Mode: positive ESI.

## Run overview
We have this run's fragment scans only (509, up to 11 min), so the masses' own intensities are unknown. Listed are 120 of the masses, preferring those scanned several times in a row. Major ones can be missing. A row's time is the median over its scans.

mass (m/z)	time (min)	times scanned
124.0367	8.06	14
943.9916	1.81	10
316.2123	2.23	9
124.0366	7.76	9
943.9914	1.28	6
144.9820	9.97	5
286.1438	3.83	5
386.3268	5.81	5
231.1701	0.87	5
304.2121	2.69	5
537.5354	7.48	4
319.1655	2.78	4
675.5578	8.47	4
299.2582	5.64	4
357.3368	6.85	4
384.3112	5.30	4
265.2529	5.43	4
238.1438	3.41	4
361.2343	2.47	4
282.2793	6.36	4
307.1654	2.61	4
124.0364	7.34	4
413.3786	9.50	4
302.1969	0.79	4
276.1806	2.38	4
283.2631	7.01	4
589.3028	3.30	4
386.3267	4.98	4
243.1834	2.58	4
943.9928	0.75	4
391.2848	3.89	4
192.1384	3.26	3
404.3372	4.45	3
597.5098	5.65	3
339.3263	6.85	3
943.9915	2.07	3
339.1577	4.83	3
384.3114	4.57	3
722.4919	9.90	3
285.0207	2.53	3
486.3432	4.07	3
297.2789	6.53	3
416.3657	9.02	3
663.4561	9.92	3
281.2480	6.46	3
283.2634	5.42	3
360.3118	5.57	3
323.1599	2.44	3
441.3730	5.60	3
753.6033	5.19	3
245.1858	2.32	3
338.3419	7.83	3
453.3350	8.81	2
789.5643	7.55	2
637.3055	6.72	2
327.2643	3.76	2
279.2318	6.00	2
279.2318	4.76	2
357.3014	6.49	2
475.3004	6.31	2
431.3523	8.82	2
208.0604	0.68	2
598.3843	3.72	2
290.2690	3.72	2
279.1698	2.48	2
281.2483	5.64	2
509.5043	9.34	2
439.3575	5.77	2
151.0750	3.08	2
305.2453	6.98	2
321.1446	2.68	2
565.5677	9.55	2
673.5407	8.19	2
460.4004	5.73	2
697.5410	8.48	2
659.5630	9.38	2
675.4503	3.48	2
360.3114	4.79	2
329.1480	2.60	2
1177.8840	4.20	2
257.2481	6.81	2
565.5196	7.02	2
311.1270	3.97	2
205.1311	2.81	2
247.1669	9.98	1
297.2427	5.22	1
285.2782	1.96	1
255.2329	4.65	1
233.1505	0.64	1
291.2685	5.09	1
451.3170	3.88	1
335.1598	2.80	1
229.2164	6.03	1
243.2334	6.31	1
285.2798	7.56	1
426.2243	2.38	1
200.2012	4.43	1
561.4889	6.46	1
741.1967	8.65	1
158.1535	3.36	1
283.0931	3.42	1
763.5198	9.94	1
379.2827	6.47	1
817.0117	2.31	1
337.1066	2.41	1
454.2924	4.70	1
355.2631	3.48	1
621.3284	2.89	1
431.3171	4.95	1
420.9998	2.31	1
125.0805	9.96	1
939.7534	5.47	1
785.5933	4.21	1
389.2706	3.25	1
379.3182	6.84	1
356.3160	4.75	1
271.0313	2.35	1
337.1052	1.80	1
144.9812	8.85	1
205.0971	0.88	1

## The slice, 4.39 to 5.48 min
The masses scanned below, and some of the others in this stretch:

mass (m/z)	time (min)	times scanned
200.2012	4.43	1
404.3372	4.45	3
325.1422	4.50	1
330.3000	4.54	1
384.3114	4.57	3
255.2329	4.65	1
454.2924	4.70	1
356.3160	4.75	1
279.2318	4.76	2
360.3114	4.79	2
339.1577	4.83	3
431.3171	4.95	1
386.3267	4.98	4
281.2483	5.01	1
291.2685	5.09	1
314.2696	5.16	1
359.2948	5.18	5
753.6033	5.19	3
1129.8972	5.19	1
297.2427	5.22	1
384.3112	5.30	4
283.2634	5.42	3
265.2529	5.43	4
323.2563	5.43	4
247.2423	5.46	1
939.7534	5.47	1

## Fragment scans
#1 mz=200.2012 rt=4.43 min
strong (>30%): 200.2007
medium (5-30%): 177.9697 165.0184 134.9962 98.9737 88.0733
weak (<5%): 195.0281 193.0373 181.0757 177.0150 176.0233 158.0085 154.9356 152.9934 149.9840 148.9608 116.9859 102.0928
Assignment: Tentative composition C12H26NO+. This scan alone may not settle the call.

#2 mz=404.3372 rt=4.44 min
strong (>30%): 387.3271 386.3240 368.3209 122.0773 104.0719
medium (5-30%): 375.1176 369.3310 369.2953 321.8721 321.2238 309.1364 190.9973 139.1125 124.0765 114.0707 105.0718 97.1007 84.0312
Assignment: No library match. No confident formula. Fragments with one fitting formula: 139.1125 C9H15O+, 124.0765 C7H10NO+, 97.1007 C7H13+.

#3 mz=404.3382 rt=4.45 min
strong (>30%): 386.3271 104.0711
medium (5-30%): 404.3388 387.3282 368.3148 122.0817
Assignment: Ion C22H46NO5+, likely [M+H]+ of C22H45NO5; structure open. Confidence 0.93.
Annotated peaks: m/z 104.0711 C4H10NO2+; m/z 122.0817 C4H12NO3+; m/z 368.3148 C22H42NO3+; m/z 386.3271 C22H44NO4+; m/z 404.3388 precursor

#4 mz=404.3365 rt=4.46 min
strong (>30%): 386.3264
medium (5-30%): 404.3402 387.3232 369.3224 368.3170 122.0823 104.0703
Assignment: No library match. Tentative formulas, best first: C22H46NO5+ 0.95. If right, neutral C22H45NO5, [M+H]+. Assuming C22H46NO5+: fragment formulas: 386.3264 C22H44NO4+, 368.3170 C22H42NO3+, 104.0703 C4H10NO2+. Losses from the precursor: H2O to 386.3264.

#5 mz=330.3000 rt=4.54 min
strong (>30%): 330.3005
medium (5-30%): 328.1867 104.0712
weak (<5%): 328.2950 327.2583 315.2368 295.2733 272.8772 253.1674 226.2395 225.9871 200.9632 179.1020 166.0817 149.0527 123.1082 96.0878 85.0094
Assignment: Tentative composition C19H40NO3+. This scan alone may not settle the call. Confidence 0.76.
Annotated peaks: m/z 104.0712 C4H10NO2+

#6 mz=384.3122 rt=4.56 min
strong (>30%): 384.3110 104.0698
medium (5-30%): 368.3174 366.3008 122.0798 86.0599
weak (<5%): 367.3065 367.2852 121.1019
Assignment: The ion is C22H42NO4+. Confidence 1.00.
Annotated peaks: m/z 86.0599 C4H8NO+; m/z 104.0698 C4H10NO2+; m/z 121.1019 C9H13+; m/z 366.3008 C22H40NO3+; m/z 367.2852 C22H39O4+; m/z 384.3110 precursor

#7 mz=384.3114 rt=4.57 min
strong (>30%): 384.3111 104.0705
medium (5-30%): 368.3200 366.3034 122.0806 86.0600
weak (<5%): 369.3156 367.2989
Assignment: The ion is C22H42NO4+. This scan alone may not settle the call. Confidence 0.95.
Annotated peaks: m/z 86.0600 C4H8NO+; m/z 104.0705 C4H10NO2+; m/z 122.0806 C4H12NO3+; m/z 384.3111 precursor

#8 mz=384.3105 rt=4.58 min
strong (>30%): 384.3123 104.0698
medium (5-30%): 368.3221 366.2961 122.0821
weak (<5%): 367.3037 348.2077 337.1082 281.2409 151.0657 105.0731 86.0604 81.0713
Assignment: The ion is C22H42NO4+. This scan alone may not settle the call. Confidence 0.94.
Annotated peaks: m/z 86.0604 C4H8NO+; m/z 104.0698 C4H10NO2+; m/z 122.0821 C4H12NO3+; m/z 384.3123 precursor

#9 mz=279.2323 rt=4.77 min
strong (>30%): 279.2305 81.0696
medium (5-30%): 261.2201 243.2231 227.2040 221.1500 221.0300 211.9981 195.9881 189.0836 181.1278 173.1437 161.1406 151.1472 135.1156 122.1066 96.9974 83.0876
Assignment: The ion is C18H31O2+. Much of the strong signal is not assigned to this ion.

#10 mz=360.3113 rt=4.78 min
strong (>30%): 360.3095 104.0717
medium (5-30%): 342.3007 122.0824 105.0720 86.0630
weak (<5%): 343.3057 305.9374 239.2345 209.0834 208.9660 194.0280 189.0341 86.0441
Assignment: The ion is C20H42NO4+. This scan alone may not settle the call.

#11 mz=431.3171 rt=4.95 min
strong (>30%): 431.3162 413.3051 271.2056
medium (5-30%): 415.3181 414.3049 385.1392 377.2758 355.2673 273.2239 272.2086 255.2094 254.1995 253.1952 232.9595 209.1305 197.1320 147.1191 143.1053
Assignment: The ion is C27H43O4+. Confidence 0.96.
Annotated peaks: m/z 197.1320 C15H17+; m/z 253.1952 C19H25+; m/z 255.2094 C19H27+; m/z 271.2056 C19H27O+; m/z 413.3051 C27H41O3+; m/z 431.3162 precursor

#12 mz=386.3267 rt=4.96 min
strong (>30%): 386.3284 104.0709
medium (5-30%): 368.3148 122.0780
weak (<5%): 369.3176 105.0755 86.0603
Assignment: The ion is C22H44NO4+. This scan alone may not settle the call. Confidence 0.97.
Annotated peaks: m/z 86.0603 C4H8NO+; m/z 104.0709 C4H10NO2+; m/z 368.3148 C22H42NO3+; m/z 386.3284 precursor

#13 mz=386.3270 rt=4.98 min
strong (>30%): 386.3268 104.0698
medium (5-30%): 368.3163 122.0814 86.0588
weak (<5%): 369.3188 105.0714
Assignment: The ion is C22H44NO4+. Confidence 1.00.
Annotated peaks: m/z 104.0698 C4H10NO2+; m/z 122.0814 C4H12NO3+; m/z 368.3163 C22H42NO3+; m/z 386.3268 precursor

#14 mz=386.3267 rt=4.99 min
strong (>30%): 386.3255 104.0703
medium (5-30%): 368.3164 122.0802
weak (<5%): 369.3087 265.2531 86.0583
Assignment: The ion is C22H44NO4+. Confidence 1.00. Likely class: Fatty Acyls.
Annotated peaks: m/z 104.0703 C4H10NO2+; m/z 122.0802 C4H12NO3+; m/z 265.2531 C18H33O+; m/z 368.3164 C22H42NO3+; m/z 386.3255 precursor

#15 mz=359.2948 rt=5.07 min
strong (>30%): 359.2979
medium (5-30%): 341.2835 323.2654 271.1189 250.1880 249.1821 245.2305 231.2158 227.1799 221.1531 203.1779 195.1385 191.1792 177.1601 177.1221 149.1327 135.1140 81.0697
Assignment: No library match. No confident formula. Losses from the precursor: H2O to 341.2835. Fragments with one fitting formula: 149.1327 C11H17+, 81.0697 C6H9+.

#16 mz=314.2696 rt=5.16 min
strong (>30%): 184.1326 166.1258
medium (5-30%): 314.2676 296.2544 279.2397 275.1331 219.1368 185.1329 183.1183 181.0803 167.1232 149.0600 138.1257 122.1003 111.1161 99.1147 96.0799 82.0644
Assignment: Ion C18H36NO3+, likely [M+H]+ of C18H35NO3; structure open.

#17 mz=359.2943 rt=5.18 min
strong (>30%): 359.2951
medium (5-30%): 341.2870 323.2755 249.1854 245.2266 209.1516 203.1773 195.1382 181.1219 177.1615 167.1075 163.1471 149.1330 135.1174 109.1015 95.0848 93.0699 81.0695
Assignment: The ion is C24H39O2+. Possibly formed in the source. Confidence 1.00.
Annotated peaks: m/z 81.0695 C6H9+; m/z 93.0699 C7H9+; m/z 95.0848 C7H11+; m/z 109.1015 C8H13+; m/z 135.1174 C10H15+; m/z 149.1330 C11H17+; m/z 163.1471 C12H19+; m/z 167.1075 C10H15O2+; m/z 181.1219 C11H17O2+; m/z 195.1382 C12H19O2+; m/z 245.2266 C18H29+; m/z 249.1854 C16H25O2+; m/z 359.2951 precursor

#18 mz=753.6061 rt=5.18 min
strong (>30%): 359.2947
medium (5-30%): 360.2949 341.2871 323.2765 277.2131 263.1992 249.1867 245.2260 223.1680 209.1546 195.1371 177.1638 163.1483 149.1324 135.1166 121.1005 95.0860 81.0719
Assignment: The ion is C48H81O6+. Confidence 1.00.
Annotated peaks: m/z 95.0860 C7H11+; m/z 121.1005 C9H13+; m/z 135.1166 C10H15+; m/z 149.1324 C11H17+; m/z 163.1483 C12H19+; m/z 177.1638 C13H21+; m/z 195.1371 C12H19O2+; m/z 209.1546 C13H21O2+; m/z 223.1680 C14H23O2+; m/z 245.2260 C18H29+; m/z 263.1992 C17H27O2+; m/z 359.2947 C24H39O2+

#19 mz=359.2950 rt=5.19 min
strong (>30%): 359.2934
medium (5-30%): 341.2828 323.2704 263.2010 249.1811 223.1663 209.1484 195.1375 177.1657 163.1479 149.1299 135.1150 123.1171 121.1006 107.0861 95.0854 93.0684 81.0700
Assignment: The ion is C24H39O2+. Possibly formed in the source.

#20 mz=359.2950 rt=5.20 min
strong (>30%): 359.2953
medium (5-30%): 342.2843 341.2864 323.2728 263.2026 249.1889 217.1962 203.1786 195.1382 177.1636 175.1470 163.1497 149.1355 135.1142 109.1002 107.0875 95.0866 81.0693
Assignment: The ion is C24H39O2+. This scan alone may not settle the call.

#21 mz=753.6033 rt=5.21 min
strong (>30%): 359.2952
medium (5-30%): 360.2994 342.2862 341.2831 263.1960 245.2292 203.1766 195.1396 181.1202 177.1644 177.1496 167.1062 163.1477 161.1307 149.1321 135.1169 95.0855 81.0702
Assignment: The ion is C48H81O6+. Confidence 1.00.
Annotated peaks: m/z 81.0702 C6H9+; m/z 95.0855 C7H11+; m/z 135.1169 C10H15+; m/z 149.1321 C11H17+; m/z 163.1477 C12H19+; m/z 167.1062 C10H15O2+; m/z 177.1644 C13H21+; m/z 341.2831 C24H37O+; m/z 359.2952 C24H39O2+

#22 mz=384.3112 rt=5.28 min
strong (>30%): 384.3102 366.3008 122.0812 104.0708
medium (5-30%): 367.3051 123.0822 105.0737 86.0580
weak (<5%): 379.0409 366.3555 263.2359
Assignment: The ion is C22H42NO4+. Confidence 0.97.
Annotated peaks: m/z 104.0708 C4H10NO2+; m/z 122.0812 C4H12NO3+; m/z 263.2359 C18H31O+; m/z 366.3008 C22H40NO3+; m/z 384.3102 precursor

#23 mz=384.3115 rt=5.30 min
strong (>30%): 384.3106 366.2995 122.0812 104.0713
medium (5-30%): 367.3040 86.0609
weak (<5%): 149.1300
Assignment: The ion is C22H42NO4+. Confidence 0.97. Likely class: Fatty Acyls.
Annotated peaks: m/z 86.0609 C4H8NO+; m/z 104.0713 C4H10NO2+; m/z 122.0812 C4H12NO3+; m/z 366.2995 C22H40NO3+; m/z 384.3106 precursor

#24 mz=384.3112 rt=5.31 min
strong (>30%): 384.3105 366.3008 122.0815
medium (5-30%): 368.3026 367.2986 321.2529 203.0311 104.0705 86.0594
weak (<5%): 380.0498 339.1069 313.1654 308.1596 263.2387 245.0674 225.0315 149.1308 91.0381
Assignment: Tentative composition C22H42NO4+. This scan alone may not settle the call. Confidence 0.83.
Annotated peaks: m/z 86.0594 C4H8NO+; m/z 91.0381 C3H7O3+; m/z 104.0705 C4H10NO2+; m/z 122.0815 C4H12NO3+; m/z 366.3008 C22H40NO3+; m/z 384.3105 precursor

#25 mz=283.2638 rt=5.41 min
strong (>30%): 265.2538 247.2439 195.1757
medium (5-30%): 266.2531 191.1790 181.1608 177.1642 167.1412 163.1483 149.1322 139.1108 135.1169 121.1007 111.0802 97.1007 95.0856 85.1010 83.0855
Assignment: The ion is C18H35O2+. Confidence 1.00. Likely class: Fatty Acyls.
Annotated peaks: m/z 83.0855 C6H11+; m/z 85.1010 C6H13+; m/z 95.0856 C7H11+; m/z 97.1007 C7H13+; m/z 111.0802 C7H11O+; m/z 121.1007 C9H13+; m/z 135.1169 C10H15+; m/z 139.1108 C9H15O+; m/z 149.1322 C11H17+; m/z 265.2538 C18H33O+

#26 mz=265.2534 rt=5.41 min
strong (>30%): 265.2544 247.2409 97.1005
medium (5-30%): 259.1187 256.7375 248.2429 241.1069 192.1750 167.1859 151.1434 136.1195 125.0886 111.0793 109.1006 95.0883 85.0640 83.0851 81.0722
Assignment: The ion is C18H33O+.

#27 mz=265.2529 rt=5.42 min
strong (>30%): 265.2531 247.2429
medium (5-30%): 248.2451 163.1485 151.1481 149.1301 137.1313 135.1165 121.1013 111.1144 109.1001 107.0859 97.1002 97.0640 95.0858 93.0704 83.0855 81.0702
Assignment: The ion is C18H33O+. Confidence 1.00.
Annotated peaks: m/z 81.0702 C6H9+; m/z 83.0855 C6H11+; m/z 93.0704 C7H9+; m/z 95.0858 C7H11+; m/z 97.0640 C6H9O+; m/z 97.1002 C7H13+; m/z 107.0859 C8H11+; m/z 109.1001 C8H13+; m/z 121.1013 C9H13+; m/z 135.1165 C10H15+; m/z 137.1313 C10H17+; m/z 151.1481 C11H19+; m/z 163.1485 C12H19+; m/z 247.2429 C18H31+; m/z 265.2531 precursor

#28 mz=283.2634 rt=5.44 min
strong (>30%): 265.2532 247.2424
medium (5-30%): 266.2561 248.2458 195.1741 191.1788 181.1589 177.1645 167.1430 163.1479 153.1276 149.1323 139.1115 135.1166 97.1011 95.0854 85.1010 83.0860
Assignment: The ion is C18H35O2+. Confidence 1.00.
Annotated peaks: m/z 83.0860 C6H11+; m/z 85.1010 C6H13+; m/z 95.0854 C7H11+; m/z 97.1011 C7H13+; m/z 135.1166 C10H15+; m/z 139.1115 C9H15O+; m/z 149.1323 C11H17+; m/z 153.1276 C10H17O+; m/z 167.1430 C11H19O+; m/z 181.1589 C12H21O+; m/z 195.1741 C13H23O+; m/z 247.2424 C18H31+; m/z 265.2532 C18H33O+

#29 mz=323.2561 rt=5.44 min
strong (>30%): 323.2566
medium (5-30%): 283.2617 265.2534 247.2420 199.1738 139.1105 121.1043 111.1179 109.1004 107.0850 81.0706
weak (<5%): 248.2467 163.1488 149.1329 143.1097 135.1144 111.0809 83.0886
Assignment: Tentative composition C18H36NaO3+. Confidence 0.85.
Annotated peaks: m/z 81.0706 C6H9+; m/z 107.0850 C8H11+; m/z 109.1004 C8H13+; m/z 111.0809 C7H11O+; m/z 149.1329 C11H17+; m/z 163.1488 C12H19+; m/z 247.2420 C18H31+; m/z 265.2534 C18H33O+; m/z 283.2617 C18H35O2+; m/z 323.2566 precursor

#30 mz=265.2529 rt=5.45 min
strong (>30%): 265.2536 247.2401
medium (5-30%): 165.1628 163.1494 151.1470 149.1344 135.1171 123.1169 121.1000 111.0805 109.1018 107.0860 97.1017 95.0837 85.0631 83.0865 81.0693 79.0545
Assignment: The ion is C18H33O+. Confidence 1.00. Likely class: Fatty Acyls.
Annotated peaks: m/z 79.0545 C6H7+; m/z 81.0693 C6H9+; m/z 83.0865 C6H11+; m/z 97.1017 C7H13+; m/z 107.0860 C8H11+; m/z 109.1018 C8H13+; m/z 111.0805 C7H11O+; m/z 121.1000 C9H13+; m/z 123.1169 C9H15+; m/z 135.1171 C10H15+; m/z 151.1470 C11H19+; m/z 165.1628 C12H21+; m/z 247.2401 C18H31+; m/z 265.2536 precursor

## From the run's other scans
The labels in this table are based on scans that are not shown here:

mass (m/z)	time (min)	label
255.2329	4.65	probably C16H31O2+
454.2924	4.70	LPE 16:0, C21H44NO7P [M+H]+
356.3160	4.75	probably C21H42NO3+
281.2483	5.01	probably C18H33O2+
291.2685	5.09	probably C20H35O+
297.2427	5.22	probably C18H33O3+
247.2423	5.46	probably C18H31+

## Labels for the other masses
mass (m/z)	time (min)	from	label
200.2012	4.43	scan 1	tentatively C12H26NO+
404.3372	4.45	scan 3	probably C22H45NO5 [M+H]+
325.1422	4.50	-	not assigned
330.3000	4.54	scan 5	tentatively C19H40NO3+
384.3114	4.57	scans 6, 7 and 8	C22H42NO4+
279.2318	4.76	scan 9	probably C18H31O2+ (the spectrum may be mixed)
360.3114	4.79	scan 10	probably C20H42NO4+
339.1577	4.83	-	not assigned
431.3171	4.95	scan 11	C27H43O4+
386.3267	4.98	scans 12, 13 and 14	probably C22H44NO4+
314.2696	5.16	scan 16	probably C18H35NO3 [M+H]+
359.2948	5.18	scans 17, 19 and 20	C24H39O2+
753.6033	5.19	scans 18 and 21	C48H81O6+
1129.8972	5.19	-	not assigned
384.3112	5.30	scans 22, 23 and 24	C22H42NO4+
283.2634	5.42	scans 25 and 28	C18H35O2+
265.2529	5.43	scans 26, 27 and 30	probably C18H33O+
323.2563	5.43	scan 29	tentatively C18H36NaO3+
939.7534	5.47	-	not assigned